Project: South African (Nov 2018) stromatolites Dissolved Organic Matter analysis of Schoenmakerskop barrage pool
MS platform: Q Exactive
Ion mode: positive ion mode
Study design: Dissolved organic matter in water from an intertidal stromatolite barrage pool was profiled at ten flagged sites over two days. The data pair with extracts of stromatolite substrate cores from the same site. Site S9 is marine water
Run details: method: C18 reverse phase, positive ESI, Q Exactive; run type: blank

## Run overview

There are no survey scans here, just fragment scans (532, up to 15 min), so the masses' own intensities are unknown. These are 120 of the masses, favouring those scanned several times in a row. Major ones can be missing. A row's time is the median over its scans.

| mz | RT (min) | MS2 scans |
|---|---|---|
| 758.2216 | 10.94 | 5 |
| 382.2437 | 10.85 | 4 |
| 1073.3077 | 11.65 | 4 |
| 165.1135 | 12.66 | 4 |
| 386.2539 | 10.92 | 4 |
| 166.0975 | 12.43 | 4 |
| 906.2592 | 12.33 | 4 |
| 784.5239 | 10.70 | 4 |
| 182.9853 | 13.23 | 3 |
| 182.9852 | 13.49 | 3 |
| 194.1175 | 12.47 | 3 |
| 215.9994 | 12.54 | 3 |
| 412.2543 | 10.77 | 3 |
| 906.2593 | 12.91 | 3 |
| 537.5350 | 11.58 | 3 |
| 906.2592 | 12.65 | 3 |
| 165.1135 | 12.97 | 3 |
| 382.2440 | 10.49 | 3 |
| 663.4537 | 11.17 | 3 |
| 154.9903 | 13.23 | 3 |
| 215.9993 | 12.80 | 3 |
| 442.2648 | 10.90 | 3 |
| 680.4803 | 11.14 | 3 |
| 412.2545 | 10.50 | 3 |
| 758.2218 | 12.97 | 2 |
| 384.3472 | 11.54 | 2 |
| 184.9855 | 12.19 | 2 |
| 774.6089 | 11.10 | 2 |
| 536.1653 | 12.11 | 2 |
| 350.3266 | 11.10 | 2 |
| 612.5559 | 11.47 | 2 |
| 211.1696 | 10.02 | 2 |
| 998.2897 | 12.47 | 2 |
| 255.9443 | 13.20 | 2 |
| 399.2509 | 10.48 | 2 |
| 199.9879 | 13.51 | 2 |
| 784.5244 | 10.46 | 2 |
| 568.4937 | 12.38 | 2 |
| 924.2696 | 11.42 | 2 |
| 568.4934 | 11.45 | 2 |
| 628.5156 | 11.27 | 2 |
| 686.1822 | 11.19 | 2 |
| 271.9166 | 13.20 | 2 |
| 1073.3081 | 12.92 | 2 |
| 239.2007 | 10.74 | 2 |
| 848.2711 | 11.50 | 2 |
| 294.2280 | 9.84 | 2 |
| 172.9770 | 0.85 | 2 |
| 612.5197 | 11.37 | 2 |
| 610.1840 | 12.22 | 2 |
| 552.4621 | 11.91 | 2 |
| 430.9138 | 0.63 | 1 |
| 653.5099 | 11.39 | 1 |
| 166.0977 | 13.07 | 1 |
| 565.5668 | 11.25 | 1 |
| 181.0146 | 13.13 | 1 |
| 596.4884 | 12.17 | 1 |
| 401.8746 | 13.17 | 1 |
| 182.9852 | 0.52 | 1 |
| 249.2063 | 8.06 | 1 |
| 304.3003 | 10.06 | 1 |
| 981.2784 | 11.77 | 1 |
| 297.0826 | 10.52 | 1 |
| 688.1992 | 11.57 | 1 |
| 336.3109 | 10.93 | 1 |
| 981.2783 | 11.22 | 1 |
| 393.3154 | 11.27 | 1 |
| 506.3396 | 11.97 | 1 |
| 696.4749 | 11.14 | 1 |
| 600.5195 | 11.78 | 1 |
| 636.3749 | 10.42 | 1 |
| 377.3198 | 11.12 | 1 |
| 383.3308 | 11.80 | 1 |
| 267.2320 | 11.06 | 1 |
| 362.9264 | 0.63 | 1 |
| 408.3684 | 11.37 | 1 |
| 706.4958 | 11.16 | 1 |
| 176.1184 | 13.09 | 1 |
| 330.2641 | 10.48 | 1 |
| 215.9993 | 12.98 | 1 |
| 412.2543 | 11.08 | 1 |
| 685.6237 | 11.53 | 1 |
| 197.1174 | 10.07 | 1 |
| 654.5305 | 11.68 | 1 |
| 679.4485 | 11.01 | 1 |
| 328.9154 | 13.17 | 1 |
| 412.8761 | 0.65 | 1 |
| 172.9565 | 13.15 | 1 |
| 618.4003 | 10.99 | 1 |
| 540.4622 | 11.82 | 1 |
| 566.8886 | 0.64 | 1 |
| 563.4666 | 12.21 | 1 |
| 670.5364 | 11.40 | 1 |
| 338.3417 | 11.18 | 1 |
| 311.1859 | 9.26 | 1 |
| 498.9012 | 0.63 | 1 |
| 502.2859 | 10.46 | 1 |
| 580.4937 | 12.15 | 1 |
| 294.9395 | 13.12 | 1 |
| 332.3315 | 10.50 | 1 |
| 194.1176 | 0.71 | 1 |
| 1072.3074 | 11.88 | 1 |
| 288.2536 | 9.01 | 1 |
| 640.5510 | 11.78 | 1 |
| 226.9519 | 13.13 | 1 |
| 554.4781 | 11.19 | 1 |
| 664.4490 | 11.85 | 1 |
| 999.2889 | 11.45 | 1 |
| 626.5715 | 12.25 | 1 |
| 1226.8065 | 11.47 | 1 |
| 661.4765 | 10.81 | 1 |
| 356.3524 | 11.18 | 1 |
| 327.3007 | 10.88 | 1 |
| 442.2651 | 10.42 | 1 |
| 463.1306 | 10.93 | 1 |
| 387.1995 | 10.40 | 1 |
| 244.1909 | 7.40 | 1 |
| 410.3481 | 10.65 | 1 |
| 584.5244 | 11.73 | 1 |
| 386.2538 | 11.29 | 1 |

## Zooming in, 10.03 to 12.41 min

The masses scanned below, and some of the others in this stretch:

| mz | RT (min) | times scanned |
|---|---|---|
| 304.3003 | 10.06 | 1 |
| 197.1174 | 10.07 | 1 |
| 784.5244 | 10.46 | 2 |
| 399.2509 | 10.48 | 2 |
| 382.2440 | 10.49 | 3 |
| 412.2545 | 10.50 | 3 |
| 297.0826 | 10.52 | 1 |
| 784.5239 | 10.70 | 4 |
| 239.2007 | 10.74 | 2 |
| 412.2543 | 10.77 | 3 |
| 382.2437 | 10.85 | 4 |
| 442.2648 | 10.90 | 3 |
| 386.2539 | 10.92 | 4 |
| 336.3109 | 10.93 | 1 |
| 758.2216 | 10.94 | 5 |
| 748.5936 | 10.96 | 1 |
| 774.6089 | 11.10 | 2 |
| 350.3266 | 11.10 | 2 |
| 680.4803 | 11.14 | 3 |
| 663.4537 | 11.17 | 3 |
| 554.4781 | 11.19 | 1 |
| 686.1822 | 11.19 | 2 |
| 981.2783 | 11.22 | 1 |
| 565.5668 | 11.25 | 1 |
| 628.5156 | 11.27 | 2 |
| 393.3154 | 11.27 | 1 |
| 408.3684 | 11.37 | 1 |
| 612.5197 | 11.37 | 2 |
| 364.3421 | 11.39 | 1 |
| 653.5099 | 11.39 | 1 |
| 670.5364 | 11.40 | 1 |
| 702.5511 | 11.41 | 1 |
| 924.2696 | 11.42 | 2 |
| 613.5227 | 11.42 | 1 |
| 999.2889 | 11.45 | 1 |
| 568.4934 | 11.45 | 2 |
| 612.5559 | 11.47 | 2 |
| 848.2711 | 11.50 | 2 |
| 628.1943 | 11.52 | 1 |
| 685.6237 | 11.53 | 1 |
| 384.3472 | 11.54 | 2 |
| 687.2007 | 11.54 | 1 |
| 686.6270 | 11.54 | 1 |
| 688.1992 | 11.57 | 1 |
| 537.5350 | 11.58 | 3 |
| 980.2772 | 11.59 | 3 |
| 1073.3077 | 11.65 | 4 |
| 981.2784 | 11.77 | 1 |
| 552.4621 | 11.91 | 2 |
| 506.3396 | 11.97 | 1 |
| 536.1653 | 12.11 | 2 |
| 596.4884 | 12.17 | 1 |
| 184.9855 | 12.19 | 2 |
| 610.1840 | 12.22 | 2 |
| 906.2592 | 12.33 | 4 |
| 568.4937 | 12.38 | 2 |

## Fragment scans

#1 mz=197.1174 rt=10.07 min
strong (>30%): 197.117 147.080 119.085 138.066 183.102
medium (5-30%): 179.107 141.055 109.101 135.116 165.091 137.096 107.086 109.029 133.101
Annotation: Likely formula C11H16O3 ([M+H]+, ion C11H17O3+).
Annotated peaks:
107.086 = C8H11+
109.029 = C6H5O2+
109.101 = C8H13+
119.085 = C9H11+
133.101 = C10H13+
135.116 = C10H15+
137.096 = C9H13O+
141.055 = C7H9O3+
147.080 = C10H11O+
165.091 = C10H13O2+
179.107 = C11H15O2+
183.102 = C10H15O3+
197.117 = precursor

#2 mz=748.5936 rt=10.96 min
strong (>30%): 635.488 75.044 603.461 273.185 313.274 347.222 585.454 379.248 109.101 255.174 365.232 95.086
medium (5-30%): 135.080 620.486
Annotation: By mass alone: 135.080 C9H11O+, 109.101 C8H13+, 95.086 C7H11+, 75.044 C3H7O2+. Formula: undetermined. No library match.

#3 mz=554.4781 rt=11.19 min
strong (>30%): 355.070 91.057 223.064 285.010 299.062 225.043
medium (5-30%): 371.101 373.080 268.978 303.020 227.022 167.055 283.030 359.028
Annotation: Likely siloxane background ion.

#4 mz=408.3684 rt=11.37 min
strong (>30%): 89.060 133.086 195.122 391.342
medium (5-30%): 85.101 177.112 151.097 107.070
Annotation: [M+NH4]+ of C22H46O5; a weak lead is 2-[2-[2-(2-tetradecoxyethoxy)ethoxy]ethoxy]ethanol, CCCCCCCCCCCCCCOCCOCCOCCOCCO or something close to it. Class: Organooxygen compounds.
Annotated peaks:
85.101 = C6H13+
107.070 = C4H11O3+
151.097 = C6H15O4+
195.122 = C8H19O5+
391.342 = C22H47O5+

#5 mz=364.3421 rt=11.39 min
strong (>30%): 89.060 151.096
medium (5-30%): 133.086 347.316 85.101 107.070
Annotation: [M+NH4]+ of C20H42O4; a weak lead is 2-[2-(2-tetradecoxyethoxy)ethoxy]ethanol, CCCCCCCCCCCCCCOCCOCCOCCO or something close to it. Class: Organooxygen compounds.
Annotated peaks:
85.101 = C6H13+
107.070 = C4H11O3+
151.096 = C6H15O4+
347.316 = C20H43O4+

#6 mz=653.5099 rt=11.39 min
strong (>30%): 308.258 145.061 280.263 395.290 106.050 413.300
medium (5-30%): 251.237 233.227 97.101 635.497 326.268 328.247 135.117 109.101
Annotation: [M+H]+ of C37H68N2O7; a weak lead is CCCCCC=CCCCCCCCC(=O)OC(CCCCCCCC)CCCCCCCC(=O)NCC(=O)NC(CO)C(=O)O or something close to it. Class: Carboxylic acids and derivatives.
Annotated peaks:
97.101 = C7H13+
106.050 = C3H8NO3+
109.101 = C8H13+
135.117 = C10H15+
145.061 = C5H9N2O3+
233.227 = C17H29+
251.237 = C17H31O+
280.263 = C18H34NO+
308.258 = C19H34NO2+
326.268 = C19H36NO3+
328.247 = C18H34NO4+
395.290 = C22H39N2O4+
413.300 = C22H41N2O5+
635.497 = C37H67N2O6+

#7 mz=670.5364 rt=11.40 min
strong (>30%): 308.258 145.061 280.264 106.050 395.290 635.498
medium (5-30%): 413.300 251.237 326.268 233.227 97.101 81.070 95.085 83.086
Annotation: Elutes with scan 6, and together they fit one molecule, C37H68N2O7, as [M+H]+ there and [M+NH4]+ here. So this ion is probably C37H72N3O7+.
Ranked candidates for C37H68N2O7 [M+NH4]+:
CC(C)CCCCCCCC=CCCC(=O)OC(CCCCCCCCCCCC(C)C)CC(=O)NCC(=O)NC(CO)C(=O)O, p=25%
CCCCCC=CCCCCCCCC(=O)OC(CCCCCCCC)CCCCCCCC(=O)NCC(=O)NC(CO)C(=O)O, p=17%
other, p=58%
Annotated peaks:
81.070 = C6H9+
83.086 = C6H11+
95.085 = C7H11+
97.101 = C7H13+
106.050 = C3H8NO3+
145.061 = C5H9N2O3+
233.227 = C17H29+
251.237 = C17H31O+
280.264 = C18H34NO+
308.258 = C19H34NO2+
326.268 = C19H36NO3+
395.290 = C22H39N2O4+
413.300 = C22H41N2O5+
635.498 = C37H67N2O6+

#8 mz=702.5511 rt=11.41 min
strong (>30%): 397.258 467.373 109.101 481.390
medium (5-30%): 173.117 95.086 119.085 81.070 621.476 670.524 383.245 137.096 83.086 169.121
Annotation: Likely formula C39H72O9 ([M+NH4]+, ion C39H76NO9+).
Annotated peaks:
81.070 = C6H9+
83.086 = C6H11+
95.086 = C7H11+
109.101 = C8H13+
119.085 = C9H11+
137.096 = C9H13O+
169.121 = C10H17O2+
173.117 = C9H17O3+
467.373 = C28H51O5+
481.390 = C29H53O5+
670.524 = C38H72NO8+

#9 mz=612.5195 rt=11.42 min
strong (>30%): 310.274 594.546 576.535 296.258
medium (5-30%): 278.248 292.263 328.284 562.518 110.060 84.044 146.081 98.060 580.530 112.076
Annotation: Likely formula C36H69NO6 ([M+H]+, ion C36H70NO6+).
Annotated peaks:
84.044 = C4H6NO+
98.060 = C5H8NO+
110.060 = C6H8NO+
112.076 = C6H10NO+
146.081 = C6H12NO3+
278.248 = C18H32NO+
292.263 = C19H34NO+
296.258 = C18H34NO2+
310.274 = C19H36NO2+
328.284 = C19H38NO3+

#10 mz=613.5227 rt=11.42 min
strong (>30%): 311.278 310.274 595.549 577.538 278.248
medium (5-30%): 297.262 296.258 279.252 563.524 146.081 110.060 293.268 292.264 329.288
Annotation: Composition C36H70NO6+; not identified further. What was isolated is the M+1 isotope of that ion.

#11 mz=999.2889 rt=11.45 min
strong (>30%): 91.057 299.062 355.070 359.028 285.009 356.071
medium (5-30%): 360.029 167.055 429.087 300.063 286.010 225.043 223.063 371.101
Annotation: Likely siloxane background ion.

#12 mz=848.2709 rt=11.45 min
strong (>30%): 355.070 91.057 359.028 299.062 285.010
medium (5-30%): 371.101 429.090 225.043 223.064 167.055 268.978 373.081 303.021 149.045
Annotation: Likely siloxane background ion.

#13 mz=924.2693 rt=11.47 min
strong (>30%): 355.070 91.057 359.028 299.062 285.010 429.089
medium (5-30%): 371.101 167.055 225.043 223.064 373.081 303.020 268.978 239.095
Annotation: Likely siloxane background ion.

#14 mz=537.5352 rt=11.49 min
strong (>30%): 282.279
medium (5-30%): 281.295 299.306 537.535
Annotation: [M+H]+ of C34H68N2O2; probably N-[2-(hexadecanoylamino)ethyl]hexadecanamide, CCCCCCCCCCCCCCCC(=O)NCCNC(=O)CCCCCCCCCCCCCCC or a near isomer. Class: Fatty Acyls.
Annotated peaks:
281.295 = C18H37N2+
282.279 = C18H36NO+
299.306 = C18H39N2O+
537.535 = precursor

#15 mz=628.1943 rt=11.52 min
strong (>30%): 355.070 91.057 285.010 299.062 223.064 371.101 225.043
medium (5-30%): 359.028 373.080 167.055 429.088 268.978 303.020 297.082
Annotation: Likely siloxane background ion.

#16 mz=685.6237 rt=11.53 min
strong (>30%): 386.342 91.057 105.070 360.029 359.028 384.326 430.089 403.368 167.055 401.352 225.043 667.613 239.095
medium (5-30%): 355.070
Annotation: Tentative composition C44H81N2O3+. This scan alone may not settle the call.

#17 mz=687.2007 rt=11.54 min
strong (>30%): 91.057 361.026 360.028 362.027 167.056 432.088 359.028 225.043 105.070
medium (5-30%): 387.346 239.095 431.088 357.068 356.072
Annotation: By mass alone: 105.070 C8H9+. Formula: undetermined. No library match.

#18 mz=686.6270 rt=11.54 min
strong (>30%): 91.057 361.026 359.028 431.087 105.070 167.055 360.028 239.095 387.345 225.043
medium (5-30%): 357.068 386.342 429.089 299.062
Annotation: Tentative composition C44H81N2O3+. What was isolated is the M+1 isotope of that ion.

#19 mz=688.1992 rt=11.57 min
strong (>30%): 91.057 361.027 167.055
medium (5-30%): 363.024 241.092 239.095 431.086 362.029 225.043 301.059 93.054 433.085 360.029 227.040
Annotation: Likely siloxane background ion. This scan alone may not settle the call.

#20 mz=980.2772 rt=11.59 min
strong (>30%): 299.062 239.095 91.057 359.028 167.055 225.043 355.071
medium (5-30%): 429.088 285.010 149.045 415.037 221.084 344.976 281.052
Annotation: Likely siloxane background ion.

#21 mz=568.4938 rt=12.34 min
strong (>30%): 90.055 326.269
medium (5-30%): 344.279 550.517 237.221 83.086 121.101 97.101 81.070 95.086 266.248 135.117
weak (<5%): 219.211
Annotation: Likely formula C34H65NO5 ([M+H]+, ion C34H66NO5+). Class: Carboxylic acids and derivatives.
Ranked candidates for C34H65NO5 [M+H]+:
COC(=O)CNC(=O)CC(CCCCCCCCCCC(C)C)OC(=O)CCCCCCCCCCCC(C)C (in silico), p=8%
CCCCCCCCCCCCCC(CC(=O)NCC(=O)OC)OC(=O)CCCCCCCCCCCC(C)C (in silico), p=7%
other, p=85%
Annotated peaks:
81.070 = C6H9+
83.086 = C6H11+
90.055 = C3H8NO2+
95.086 = C7H11+
97.101 = C7H13+
121.101 = C9H13+
135.117 = C10H15+
219.211 = C16H27+
237.221 = C16H29O+
266.248 = C17H32NO+
326.269 = C19H36NO3+
344.279 = C19H38NO4+

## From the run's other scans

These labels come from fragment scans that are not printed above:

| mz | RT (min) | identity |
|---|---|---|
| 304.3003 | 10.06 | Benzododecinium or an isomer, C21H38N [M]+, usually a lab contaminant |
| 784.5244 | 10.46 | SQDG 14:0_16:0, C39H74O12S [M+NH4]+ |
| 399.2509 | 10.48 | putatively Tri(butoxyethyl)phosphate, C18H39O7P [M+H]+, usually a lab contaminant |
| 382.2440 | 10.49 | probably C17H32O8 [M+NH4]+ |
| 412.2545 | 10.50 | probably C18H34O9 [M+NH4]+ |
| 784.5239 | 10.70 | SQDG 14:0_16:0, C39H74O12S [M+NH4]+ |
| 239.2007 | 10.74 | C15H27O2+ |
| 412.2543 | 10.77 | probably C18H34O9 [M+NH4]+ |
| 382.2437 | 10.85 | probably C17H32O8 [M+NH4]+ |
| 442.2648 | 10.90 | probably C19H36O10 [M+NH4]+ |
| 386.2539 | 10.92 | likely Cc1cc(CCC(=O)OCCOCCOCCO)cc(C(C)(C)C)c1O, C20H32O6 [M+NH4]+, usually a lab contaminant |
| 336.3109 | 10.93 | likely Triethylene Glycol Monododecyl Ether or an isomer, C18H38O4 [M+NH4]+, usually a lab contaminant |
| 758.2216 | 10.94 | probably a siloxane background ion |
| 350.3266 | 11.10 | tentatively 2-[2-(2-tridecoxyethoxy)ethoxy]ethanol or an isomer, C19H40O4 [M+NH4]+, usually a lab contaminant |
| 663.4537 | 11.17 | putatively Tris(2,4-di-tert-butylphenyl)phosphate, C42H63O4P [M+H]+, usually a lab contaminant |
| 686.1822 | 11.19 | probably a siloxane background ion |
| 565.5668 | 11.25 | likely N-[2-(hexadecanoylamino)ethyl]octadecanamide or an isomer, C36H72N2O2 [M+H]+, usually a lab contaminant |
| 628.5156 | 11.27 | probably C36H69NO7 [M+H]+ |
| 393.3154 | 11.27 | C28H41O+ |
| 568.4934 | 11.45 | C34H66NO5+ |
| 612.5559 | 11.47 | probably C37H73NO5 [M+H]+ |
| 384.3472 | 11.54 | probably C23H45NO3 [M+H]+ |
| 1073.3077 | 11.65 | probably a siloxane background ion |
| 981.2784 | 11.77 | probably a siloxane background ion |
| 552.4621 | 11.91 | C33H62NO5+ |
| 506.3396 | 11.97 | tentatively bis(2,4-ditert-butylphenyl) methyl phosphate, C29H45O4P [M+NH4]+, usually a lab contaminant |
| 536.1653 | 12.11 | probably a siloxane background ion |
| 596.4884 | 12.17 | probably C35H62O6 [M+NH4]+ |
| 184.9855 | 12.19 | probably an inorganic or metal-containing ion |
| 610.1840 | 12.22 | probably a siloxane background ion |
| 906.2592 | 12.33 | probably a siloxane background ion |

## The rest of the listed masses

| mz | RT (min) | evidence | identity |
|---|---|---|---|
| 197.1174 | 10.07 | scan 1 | probably C11H16O3 [M+H]+ |
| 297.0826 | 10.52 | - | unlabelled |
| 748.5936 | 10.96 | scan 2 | unlabelled |
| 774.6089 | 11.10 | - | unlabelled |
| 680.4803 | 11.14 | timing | probably [M+NH4]+ of the molecule that gives 663.4537 (putatively Tris(2,4-di-tert-butylphenyl)phosphate), usually a lab contaminant |
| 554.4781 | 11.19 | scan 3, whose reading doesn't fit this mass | unlabelled |
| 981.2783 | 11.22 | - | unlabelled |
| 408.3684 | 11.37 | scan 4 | tentatively 2-[2-[2-(2-tetradecoxyethoxy)ethoxy]ethoxy]ethanol or an isomer, C22H46O5 [M+NH4]+, usually a lab contaminant |
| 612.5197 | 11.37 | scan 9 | probably C36H69NO6 [M+H]+ |
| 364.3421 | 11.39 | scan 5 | tentatively 2-[2-(2-tetradecoxyethoxy)ethoxy]ethanol or an isomer, C20H42O4 [M+NH4]+, usually a lab contaminant |
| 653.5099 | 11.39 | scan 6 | tentatively CCCCCC=CCCCCCCCC(=O)OC(CCCCCCCC)CCCCCCCC(=O)NCC(=O)NC(CO)C(=O)O or an isomer, C37H68N2O7 [M+H]+ |
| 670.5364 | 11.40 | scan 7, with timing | probably [M+NH4]+ of the molecule that gives 653.5099 (C37H68N2O7) |
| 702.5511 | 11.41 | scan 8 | probably C39H72O9 [M+NH4]+ |
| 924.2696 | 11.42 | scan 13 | probably a siloxane background ion |
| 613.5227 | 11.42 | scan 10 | perhaps an isotope peak of C36H70NO6+ |
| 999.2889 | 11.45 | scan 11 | probably a siloxane background ion |
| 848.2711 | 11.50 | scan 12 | probably a siloxane background ion |
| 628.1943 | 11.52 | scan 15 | probably a siloxane background ion |
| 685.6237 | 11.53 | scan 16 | tentatively C44H81N2O3+ |
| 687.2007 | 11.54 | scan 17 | unlabelled |
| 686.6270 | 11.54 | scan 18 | perhaps an isotope peak of C44H81N2O3+ |
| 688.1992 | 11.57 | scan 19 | probably a siloxane background ion |
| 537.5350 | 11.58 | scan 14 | likely N-[2-(hexadecanoylamino)ethyl]hexadecanamide or an isomer, C34H68N2O2 [M+H]+, usually a lab contaminant |
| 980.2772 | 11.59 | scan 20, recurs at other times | probably a siloxane background ion (perhaps background, or a peak's tail) |
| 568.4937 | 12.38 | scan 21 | probably C34H65NO5 [M+H]+ |

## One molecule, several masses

- At 11.17 min, 2 masses probably come from one molecule, putatively Tris(2,4-di-tert-butylphenyl)phosphate (C42H63O4P), usually a lab contaminant: 663.4537 [M+H]+ and 680.4803 [M+NH4]+.
- At 11.39 min, 2 masses probably come from one molecule, tentatively CCCCCC=CCCCCCCCC(=O)OC(CCCCCCCC)CCCCCCCC(=O)NCC(=O)NC(CO)C(=O)O or an isomer (C37H68N2O7): 653.5099 [M+H]+ and 670.5364 [M+NH4]+.